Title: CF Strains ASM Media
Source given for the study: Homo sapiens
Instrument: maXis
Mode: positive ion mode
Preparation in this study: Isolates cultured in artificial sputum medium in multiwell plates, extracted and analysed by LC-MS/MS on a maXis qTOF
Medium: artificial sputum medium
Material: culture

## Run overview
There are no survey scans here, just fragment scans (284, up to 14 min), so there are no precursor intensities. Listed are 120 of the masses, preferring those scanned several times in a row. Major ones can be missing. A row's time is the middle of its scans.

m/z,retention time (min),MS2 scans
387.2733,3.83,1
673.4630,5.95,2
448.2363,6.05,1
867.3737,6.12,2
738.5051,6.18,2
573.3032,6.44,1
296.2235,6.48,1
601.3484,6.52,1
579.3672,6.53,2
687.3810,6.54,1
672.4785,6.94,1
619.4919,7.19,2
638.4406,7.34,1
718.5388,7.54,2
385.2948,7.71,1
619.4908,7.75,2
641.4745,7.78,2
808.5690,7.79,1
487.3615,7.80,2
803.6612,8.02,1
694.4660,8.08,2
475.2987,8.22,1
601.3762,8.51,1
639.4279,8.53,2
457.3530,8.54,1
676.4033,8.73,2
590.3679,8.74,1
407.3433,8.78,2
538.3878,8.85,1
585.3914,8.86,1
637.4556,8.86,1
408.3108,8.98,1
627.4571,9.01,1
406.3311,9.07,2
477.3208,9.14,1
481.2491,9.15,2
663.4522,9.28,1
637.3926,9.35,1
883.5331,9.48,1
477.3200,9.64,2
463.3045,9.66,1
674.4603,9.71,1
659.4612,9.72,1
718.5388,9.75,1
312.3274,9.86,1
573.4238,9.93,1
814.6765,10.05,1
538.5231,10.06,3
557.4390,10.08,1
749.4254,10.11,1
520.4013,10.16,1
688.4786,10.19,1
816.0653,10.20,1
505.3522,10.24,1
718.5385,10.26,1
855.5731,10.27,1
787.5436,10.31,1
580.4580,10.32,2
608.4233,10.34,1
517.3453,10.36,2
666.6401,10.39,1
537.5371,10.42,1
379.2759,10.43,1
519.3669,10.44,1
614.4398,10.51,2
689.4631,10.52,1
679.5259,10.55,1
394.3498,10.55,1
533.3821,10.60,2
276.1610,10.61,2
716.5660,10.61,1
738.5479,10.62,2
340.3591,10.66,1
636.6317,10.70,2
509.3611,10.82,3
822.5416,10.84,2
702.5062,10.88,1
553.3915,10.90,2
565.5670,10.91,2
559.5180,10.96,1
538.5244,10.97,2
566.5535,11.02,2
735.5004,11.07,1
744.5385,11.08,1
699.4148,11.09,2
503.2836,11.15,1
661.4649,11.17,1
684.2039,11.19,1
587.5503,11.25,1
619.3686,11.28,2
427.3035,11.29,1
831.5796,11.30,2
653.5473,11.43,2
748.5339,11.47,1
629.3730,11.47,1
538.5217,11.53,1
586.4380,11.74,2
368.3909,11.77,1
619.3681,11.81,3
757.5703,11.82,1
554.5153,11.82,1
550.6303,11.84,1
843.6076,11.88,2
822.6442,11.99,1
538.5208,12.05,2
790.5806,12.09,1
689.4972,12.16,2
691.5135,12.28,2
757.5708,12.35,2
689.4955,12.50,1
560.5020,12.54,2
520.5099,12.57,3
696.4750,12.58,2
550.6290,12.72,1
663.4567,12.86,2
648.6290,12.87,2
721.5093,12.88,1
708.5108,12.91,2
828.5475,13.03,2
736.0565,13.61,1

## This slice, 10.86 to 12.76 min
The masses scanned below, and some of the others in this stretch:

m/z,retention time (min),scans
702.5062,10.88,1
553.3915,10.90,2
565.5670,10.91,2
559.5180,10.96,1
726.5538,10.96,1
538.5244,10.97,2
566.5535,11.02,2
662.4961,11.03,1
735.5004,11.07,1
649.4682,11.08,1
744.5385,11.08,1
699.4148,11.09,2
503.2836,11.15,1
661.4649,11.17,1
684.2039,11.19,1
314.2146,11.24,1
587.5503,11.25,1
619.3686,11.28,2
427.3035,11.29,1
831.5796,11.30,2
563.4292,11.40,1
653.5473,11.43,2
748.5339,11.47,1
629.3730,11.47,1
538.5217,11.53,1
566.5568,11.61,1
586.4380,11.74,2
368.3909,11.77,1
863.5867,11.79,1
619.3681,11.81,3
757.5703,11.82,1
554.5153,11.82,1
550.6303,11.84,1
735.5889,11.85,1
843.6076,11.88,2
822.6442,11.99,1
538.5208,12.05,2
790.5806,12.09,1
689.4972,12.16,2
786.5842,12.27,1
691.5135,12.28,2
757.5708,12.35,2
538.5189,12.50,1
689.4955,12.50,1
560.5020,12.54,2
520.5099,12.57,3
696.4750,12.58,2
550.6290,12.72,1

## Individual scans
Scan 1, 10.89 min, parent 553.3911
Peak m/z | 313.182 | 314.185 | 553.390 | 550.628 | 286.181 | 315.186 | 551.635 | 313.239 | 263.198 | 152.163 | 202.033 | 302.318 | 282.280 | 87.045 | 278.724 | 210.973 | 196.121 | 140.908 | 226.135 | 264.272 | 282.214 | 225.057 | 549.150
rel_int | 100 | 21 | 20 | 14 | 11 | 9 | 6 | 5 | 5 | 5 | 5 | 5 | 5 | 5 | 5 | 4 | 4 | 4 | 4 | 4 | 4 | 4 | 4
[M+Na]+ of C33H54O5; a weak lead is vitamin e succinate, Cc1c(C)c2c(c(C)c1OC(=O)CCC(=O)O)CCC(C)(CCCC(C)CCCC(C)CCCC(C)C)O2 or something close to it. This scan alone may not settle the call.
Peaks:
  87.045 C4H7O2+
  263.198 C15H28NaO2+
  313.182 C20H25O3+
  313.239 C18H33O4+
  553.390 C33H54NaO5+ (precursor)

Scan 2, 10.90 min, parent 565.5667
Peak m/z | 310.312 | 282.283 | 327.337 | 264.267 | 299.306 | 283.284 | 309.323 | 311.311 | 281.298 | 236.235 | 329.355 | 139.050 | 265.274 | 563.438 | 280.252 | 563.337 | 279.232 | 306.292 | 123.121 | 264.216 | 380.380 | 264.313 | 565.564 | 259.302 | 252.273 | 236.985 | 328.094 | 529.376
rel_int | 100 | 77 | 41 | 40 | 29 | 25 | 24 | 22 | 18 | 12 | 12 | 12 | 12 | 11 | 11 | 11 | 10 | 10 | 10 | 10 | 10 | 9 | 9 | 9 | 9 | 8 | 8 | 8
Ion formula probably C36H73N2O2+.
Possible structures for C36H72N2O2 [M+H]+ (probability):
  N-[2-(hexadecanoylamino)ethyl]octadecanamide, CCCCCCCCCCCCCCCCCC(=O)NCCNC(=O)CCCCCCCCCCCCCCC 0.37
  N-[4-(hexadecanoylamino)butyl]hexadecanamide, CCCCCCCCCCCCCCCC(=O)NCCCCNC(=O)CCCCCCCCCCCCCCC 0.07
  other 0.56
Peaks:
  236.235 C16H30N+
  264.267 C18H34N+
  279.232 C18H31O2+
  299.306 C18H39N2O+
  310.312 C20H40NO+
  327.337 C20H43N2O+
  329.355 C20H45N2O+
  565.564 C36H73N2O2+ (precursor)

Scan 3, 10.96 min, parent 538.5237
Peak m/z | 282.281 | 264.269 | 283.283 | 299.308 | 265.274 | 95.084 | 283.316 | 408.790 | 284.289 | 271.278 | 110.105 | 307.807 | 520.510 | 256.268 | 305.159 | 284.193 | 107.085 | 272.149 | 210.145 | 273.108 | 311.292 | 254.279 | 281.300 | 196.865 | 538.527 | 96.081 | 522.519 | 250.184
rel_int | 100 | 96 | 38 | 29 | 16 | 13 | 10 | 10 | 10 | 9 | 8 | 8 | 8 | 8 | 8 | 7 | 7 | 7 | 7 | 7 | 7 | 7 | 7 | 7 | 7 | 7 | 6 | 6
A weak lead: Cer 34:1;O2, C34H67NO3, [M+H]+.
Peaks:
  95.084 C7H11+
  96.081 C6H10N+
  107.085 C8H11+
  264.269 C18H34N+
  282.281 C18H36NO+
  520.510 C34H66NO2+ (loss of H2O)

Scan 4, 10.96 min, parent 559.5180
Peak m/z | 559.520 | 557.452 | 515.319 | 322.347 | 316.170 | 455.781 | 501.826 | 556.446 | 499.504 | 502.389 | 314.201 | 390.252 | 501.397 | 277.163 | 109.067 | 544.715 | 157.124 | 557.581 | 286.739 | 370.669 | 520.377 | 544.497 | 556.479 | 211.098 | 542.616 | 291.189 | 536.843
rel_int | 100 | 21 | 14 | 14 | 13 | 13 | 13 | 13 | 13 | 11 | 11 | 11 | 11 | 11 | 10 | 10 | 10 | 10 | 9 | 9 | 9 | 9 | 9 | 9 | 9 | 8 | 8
Ion formula probably C34H68N2NaO2+. Another ion of the same compound would help confirm this.

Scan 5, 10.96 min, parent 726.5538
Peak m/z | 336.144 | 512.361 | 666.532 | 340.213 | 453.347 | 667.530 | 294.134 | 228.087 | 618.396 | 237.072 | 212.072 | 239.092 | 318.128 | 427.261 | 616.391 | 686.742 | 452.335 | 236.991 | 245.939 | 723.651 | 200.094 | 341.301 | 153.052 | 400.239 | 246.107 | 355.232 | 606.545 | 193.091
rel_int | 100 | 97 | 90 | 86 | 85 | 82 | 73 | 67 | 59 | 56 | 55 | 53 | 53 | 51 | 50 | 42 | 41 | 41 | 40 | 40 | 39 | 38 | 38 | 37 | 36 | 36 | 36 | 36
Ion formula probably C41H76NO9+.
Peaks:
  212.072 C13H10NO2+
  228.087 C10H14NO5+
  239.092 C12H15O5+
  294.134 C15H20NO5+
  336.144 C17H22NO6+
  340.213 C18H30NO5+
  355.232 C16H35O8+
  512.361 C28H50NO7+
  606.545 C38H72NO4+
  666.532 C39H72NO7+ (loss of C2H4O2)

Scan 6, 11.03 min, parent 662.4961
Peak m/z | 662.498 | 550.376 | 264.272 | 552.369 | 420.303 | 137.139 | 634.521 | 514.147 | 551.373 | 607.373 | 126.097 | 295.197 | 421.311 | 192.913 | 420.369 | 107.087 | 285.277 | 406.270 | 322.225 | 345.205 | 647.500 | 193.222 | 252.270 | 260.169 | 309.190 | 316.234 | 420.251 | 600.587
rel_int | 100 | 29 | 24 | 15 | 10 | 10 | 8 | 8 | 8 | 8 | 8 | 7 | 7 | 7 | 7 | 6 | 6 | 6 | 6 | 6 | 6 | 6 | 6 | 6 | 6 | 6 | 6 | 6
Ion formula probably C37H69NNaO7+. Another ion of the same compound would help confirm this.

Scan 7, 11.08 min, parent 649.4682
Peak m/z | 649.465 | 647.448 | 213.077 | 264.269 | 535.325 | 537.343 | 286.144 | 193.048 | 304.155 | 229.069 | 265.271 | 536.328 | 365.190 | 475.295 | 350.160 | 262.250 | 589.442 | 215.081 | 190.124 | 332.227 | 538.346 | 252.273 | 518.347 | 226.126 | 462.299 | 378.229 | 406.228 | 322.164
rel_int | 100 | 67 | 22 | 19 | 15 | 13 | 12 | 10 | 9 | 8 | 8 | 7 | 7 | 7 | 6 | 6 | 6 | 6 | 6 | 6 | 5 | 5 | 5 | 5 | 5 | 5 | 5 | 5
Ion formula probably C36H66NaO8+. Another ion of the same compound would help confirm this.

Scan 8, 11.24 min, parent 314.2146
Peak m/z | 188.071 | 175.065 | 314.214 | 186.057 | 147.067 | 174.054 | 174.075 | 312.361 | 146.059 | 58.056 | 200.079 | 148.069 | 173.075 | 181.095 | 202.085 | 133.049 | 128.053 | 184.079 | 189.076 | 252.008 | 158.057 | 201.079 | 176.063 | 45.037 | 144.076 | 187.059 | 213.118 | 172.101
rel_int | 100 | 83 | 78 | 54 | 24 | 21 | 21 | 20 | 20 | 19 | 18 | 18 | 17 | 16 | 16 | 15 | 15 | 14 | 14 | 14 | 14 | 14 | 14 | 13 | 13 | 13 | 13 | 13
Ion formula C20H28NO2+; adduct and structure open. This scan alone may not settle the call. Some main peaks are unassigned, so the spectrum may be mixed.

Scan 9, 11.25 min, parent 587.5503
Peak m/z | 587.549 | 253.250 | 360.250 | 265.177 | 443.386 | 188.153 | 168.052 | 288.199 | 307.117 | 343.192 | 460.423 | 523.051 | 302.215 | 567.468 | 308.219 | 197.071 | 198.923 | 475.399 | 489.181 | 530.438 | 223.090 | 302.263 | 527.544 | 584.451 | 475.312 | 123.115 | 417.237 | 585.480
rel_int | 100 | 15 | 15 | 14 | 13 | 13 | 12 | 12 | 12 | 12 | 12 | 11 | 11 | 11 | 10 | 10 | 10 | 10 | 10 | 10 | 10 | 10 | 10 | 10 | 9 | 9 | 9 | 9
Ion formula probably C36H72N2NaO2+. Another ion of the same compound would help confirm this.

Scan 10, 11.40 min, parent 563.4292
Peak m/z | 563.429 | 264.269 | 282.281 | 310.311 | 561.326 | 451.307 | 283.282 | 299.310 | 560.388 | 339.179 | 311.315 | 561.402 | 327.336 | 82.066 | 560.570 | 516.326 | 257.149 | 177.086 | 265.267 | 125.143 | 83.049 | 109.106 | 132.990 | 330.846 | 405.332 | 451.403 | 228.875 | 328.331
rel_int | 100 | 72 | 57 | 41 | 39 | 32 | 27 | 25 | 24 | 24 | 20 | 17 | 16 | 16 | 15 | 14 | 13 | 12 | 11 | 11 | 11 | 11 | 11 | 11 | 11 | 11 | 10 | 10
Ion formula probably C29H59N2O8+. This scan alone may not settle the call.

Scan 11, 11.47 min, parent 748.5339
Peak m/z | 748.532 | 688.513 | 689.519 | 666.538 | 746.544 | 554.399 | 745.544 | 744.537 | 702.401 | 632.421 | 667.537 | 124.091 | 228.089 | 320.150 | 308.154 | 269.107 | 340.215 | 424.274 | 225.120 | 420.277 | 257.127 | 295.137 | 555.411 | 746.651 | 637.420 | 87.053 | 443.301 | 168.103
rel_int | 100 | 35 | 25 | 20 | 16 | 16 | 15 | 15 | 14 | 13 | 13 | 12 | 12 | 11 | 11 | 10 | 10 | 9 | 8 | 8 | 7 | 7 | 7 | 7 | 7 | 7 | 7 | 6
Mass differences fit C2H4O2 to 688.513. Formula: undetermined. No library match.

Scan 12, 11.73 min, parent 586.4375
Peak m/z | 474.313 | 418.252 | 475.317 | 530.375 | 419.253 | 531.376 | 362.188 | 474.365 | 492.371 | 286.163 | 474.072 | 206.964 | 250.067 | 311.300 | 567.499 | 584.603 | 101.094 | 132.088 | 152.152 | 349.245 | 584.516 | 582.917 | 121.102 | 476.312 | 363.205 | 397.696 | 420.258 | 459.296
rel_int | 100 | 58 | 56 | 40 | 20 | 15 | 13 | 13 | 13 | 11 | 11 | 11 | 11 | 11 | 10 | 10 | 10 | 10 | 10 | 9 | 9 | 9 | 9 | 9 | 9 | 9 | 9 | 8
Ion formula probably C38H56N3O2+.
Peaks:
  121.102 C9H13+
  362.188 C22H24N3O2+
  363.205 C23H27N2O2+
  418.252 C26H32N3O2+
  474.313 C30H40N3O2+
  530.375 C34H48N3O2+ (loss of C4H8)

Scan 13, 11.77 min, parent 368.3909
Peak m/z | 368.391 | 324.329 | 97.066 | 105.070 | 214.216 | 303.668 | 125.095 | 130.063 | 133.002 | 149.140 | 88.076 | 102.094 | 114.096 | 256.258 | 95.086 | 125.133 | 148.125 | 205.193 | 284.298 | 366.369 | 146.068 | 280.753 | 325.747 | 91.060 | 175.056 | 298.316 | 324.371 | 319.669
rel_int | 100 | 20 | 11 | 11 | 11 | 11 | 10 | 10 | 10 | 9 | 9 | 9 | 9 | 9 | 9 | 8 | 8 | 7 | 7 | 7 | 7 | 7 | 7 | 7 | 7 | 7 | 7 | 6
Ion formula probably C24H50NO+. This scan alone may not settle the call.

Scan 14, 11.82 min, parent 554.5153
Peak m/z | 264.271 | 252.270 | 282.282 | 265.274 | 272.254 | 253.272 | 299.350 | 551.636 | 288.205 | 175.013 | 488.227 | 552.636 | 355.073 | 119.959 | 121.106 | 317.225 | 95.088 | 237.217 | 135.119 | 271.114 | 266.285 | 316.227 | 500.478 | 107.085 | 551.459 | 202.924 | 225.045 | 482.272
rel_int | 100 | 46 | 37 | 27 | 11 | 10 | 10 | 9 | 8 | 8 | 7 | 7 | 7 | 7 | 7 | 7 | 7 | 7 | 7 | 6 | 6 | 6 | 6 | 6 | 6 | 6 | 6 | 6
Probably Cer 34:1;O3, C34H67NO4, as [M+H]+.
Peaks:
  107.085 C8H11+
  252.270 C17H34N+
  264.271 C18H34N+
  266.285 C18H36N+

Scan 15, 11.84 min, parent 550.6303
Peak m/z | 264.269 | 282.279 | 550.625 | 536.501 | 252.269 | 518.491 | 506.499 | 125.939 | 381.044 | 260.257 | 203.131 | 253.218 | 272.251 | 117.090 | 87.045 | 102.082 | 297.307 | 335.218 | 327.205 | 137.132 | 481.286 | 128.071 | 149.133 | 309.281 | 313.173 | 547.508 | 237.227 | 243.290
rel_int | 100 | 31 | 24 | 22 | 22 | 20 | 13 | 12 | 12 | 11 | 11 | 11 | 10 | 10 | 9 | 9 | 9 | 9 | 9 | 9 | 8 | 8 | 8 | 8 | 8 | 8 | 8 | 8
Ion formula probably C38H80N+.

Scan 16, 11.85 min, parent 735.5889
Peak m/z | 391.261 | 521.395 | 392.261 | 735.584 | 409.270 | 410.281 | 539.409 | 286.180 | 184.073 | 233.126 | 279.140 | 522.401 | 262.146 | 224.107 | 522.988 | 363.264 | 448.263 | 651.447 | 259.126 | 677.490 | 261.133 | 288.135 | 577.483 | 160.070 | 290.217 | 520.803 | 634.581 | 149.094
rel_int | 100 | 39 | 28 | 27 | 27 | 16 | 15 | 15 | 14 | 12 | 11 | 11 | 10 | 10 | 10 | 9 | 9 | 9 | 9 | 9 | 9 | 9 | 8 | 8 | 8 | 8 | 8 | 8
Ion formula probably C43H79N2O7+.
Possible structures for C43H78N2O7 [M+H]+ (probability):
  CCCCC=CCC=CC(CCCCCCC(=O)NCC(=O)NC(CO)C(=O)O)OC(=O)CCCCCCCCCCCCCCCCCCCC 0.10
  other 0.90
Peaks:
  224.107 C15H14NO+
  261.133 C12H21O6+
  279.140 C19H19O2+
  286.180 C18H24NO2+
  363.264 C21H35N2O3+
  392.261 C26H34NO2+
  409.270 C22H37N2O5+
  521.395 C30H53N2O5+
  539.409 C30H55N2O6+
  634.581 C40H76NO4+
  735.584 C43H79N2O7+ (precursor)

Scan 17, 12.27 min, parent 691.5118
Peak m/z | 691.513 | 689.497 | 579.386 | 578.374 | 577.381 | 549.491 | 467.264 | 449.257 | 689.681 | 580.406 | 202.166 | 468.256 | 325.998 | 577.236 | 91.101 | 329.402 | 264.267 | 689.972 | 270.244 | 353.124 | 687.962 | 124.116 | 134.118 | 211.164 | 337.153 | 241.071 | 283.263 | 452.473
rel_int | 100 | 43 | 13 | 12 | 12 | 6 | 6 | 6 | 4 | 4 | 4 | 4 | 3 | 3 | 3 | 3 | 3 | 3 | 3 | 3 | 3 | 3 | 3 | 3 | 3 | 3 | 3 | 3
Ion formula probably C39H72NaO8+. Another ion of the same compound would help confirm this.

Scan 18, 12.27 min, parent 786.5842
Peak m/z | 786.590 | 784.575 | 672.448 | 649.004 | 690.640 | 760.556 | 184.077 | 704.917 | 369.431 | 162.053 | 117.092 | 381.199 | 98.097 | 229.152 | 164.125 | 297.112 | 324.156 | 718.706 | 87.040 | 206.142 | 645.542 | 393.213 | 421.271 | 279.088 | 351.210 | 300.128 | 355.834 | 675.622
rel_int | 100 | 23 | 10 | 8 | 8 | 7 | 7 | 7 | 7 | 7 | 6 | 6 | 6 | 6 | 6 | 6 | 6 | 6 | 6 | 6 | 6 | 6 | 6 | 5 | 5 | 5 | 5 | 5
Small ions: 98.097 C6H12N+. Formula: undetermined. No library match.

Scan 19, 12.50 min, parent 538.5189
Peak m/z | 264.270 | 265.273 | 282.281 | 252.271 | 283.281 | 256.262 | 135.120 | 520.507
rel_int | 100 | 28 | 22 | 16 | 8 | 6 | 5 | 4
Fragments are those of a ceramide. Mass fits Cer 18:1;O2/16:0, C34H67NO3, as [M+H]+. Double-bond positions are not determined.
Peaks:
  256.262 C16H34NO+
  264.270 C18H34N+
  282.281 C18H36NO+
  520.507 C34H66NO2+ (loss of H2O)

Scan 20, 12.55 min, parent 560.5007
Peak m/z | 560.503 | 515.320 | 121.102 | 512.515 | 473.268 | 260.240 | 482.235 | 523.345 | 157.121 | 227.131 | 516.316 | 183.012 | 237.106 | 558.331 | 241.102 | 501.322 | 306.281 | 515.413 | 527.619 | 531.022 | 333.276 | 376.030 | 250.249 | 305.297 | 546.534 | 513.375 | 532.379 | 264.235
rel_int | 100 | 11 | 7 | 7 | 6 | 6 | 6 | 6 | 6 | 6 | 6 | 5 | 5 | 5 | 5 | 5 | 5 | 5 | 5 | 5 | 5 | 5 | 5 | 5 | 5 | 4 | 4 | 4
Elutes with scan 19, and the two masses fit one molecule, C34H67NO3, as [M+H]+ there and [M+Na]+ here. So this ion is probably C34H67NNaO3+.

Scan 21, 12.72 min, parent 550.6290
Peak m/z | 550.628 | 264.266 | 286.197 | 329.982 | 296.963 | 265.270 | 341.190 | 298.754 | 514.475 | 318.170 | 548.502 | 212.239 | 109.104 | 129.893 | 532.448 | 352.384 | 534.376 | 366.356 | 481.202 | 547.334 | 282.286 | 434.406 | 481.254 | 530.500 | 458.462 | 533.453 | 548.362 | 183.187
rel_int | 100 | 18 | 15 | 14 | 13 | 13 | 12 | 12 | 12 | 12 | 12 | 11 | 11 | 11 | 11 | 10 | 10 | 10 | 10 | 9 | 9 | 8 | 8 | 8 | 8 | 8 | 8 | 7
Ion formula probably C38H80N+. Some main peaks are unassigned, so the spectrum may be mixed.

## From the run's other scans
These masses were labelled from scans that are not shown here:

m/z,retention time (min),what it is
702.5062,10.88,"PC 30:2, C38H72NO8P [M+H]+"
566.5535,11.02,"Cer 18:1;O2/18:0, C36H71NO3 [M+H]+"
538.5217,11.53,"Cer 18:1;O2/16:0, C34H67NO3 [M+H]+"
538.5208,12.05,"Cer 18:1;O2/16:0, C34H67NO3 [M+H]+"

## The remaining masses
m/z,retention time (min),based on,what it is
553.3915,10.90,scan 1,"tentatively vitamin e succinate or an isomer, C33H54O5 [M+Na]+"
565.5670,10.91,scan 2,tentatively C36H73N2O2+
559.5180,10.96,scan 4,tentatively C34H68N2NaO2+
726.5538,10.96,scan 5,tentatively C41H76NO9+
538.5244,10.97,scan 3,"tentatively Cer 34:1;O2, C34H67NO3 [M+H]+"
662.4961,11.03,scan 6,tentatively C37H69NNaO7+
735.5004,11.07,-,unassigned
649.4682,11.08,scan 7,tentatively C36H66NaO8+
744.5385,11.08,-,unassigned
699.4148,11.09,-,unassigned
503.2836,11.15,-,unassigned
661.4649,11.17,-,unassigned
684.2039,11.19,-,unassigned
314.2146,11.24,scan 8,probably C20H28NO2+ (the spectrum may be mixed)
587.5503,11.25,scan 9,tentatively C36H72N2NaO2+
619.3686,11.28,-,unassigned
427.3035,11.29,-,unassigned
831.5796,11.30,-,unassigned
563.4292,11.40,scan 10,tentatively C29H59N2O8+
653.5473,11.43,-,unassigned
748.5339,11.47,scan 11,unassigned
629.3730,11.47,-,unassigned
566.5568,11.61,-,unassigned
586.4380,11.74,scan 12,tentatively C38H56N3O2+
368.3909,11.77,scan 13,tentatively C24H50NO+
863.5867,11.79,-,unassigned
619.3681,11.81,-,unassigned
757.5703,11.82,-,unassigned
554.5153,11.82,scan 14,"likely Cer 34:1;O3, C34H67NO4 [M+H]+"
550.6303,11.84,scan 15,tentatively C38H80N+
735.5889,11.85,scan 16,tentatively C43H79N2O7+
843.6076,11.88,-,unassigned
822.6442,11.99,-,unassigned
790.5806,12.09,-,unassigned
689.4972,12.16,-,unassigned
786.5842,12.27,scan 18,unassigned
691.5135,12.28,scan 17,tentatively C39H72NaO8+
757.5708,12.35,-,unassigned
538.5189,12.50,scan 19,"Cer 18:1;O2/16:0, C34H67NO3 [M+H]+"
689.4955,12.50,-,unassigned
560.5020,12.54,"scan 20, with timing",probably [M+Na]+ of the molecule that gives 538.5189 (Cer 18:1;O2/16:0)
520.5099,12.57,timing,probably [M+H-H2O]+ of the molecule that gives 538.5189 (Cer 18:1;O2/16:0)
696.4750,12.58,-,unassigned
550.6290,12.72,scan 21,tentatively C38H80N+ (the spectrum may be mixed)

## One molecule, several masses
- At 12.50 min, 3 masses probably come from one molecule, Cer 18:1;O2/16:0 (C34H67NO3): 538.5189 [M+H]+, 560.5020 [M+Na]+ and 520.5099 [M+H-H2O]+.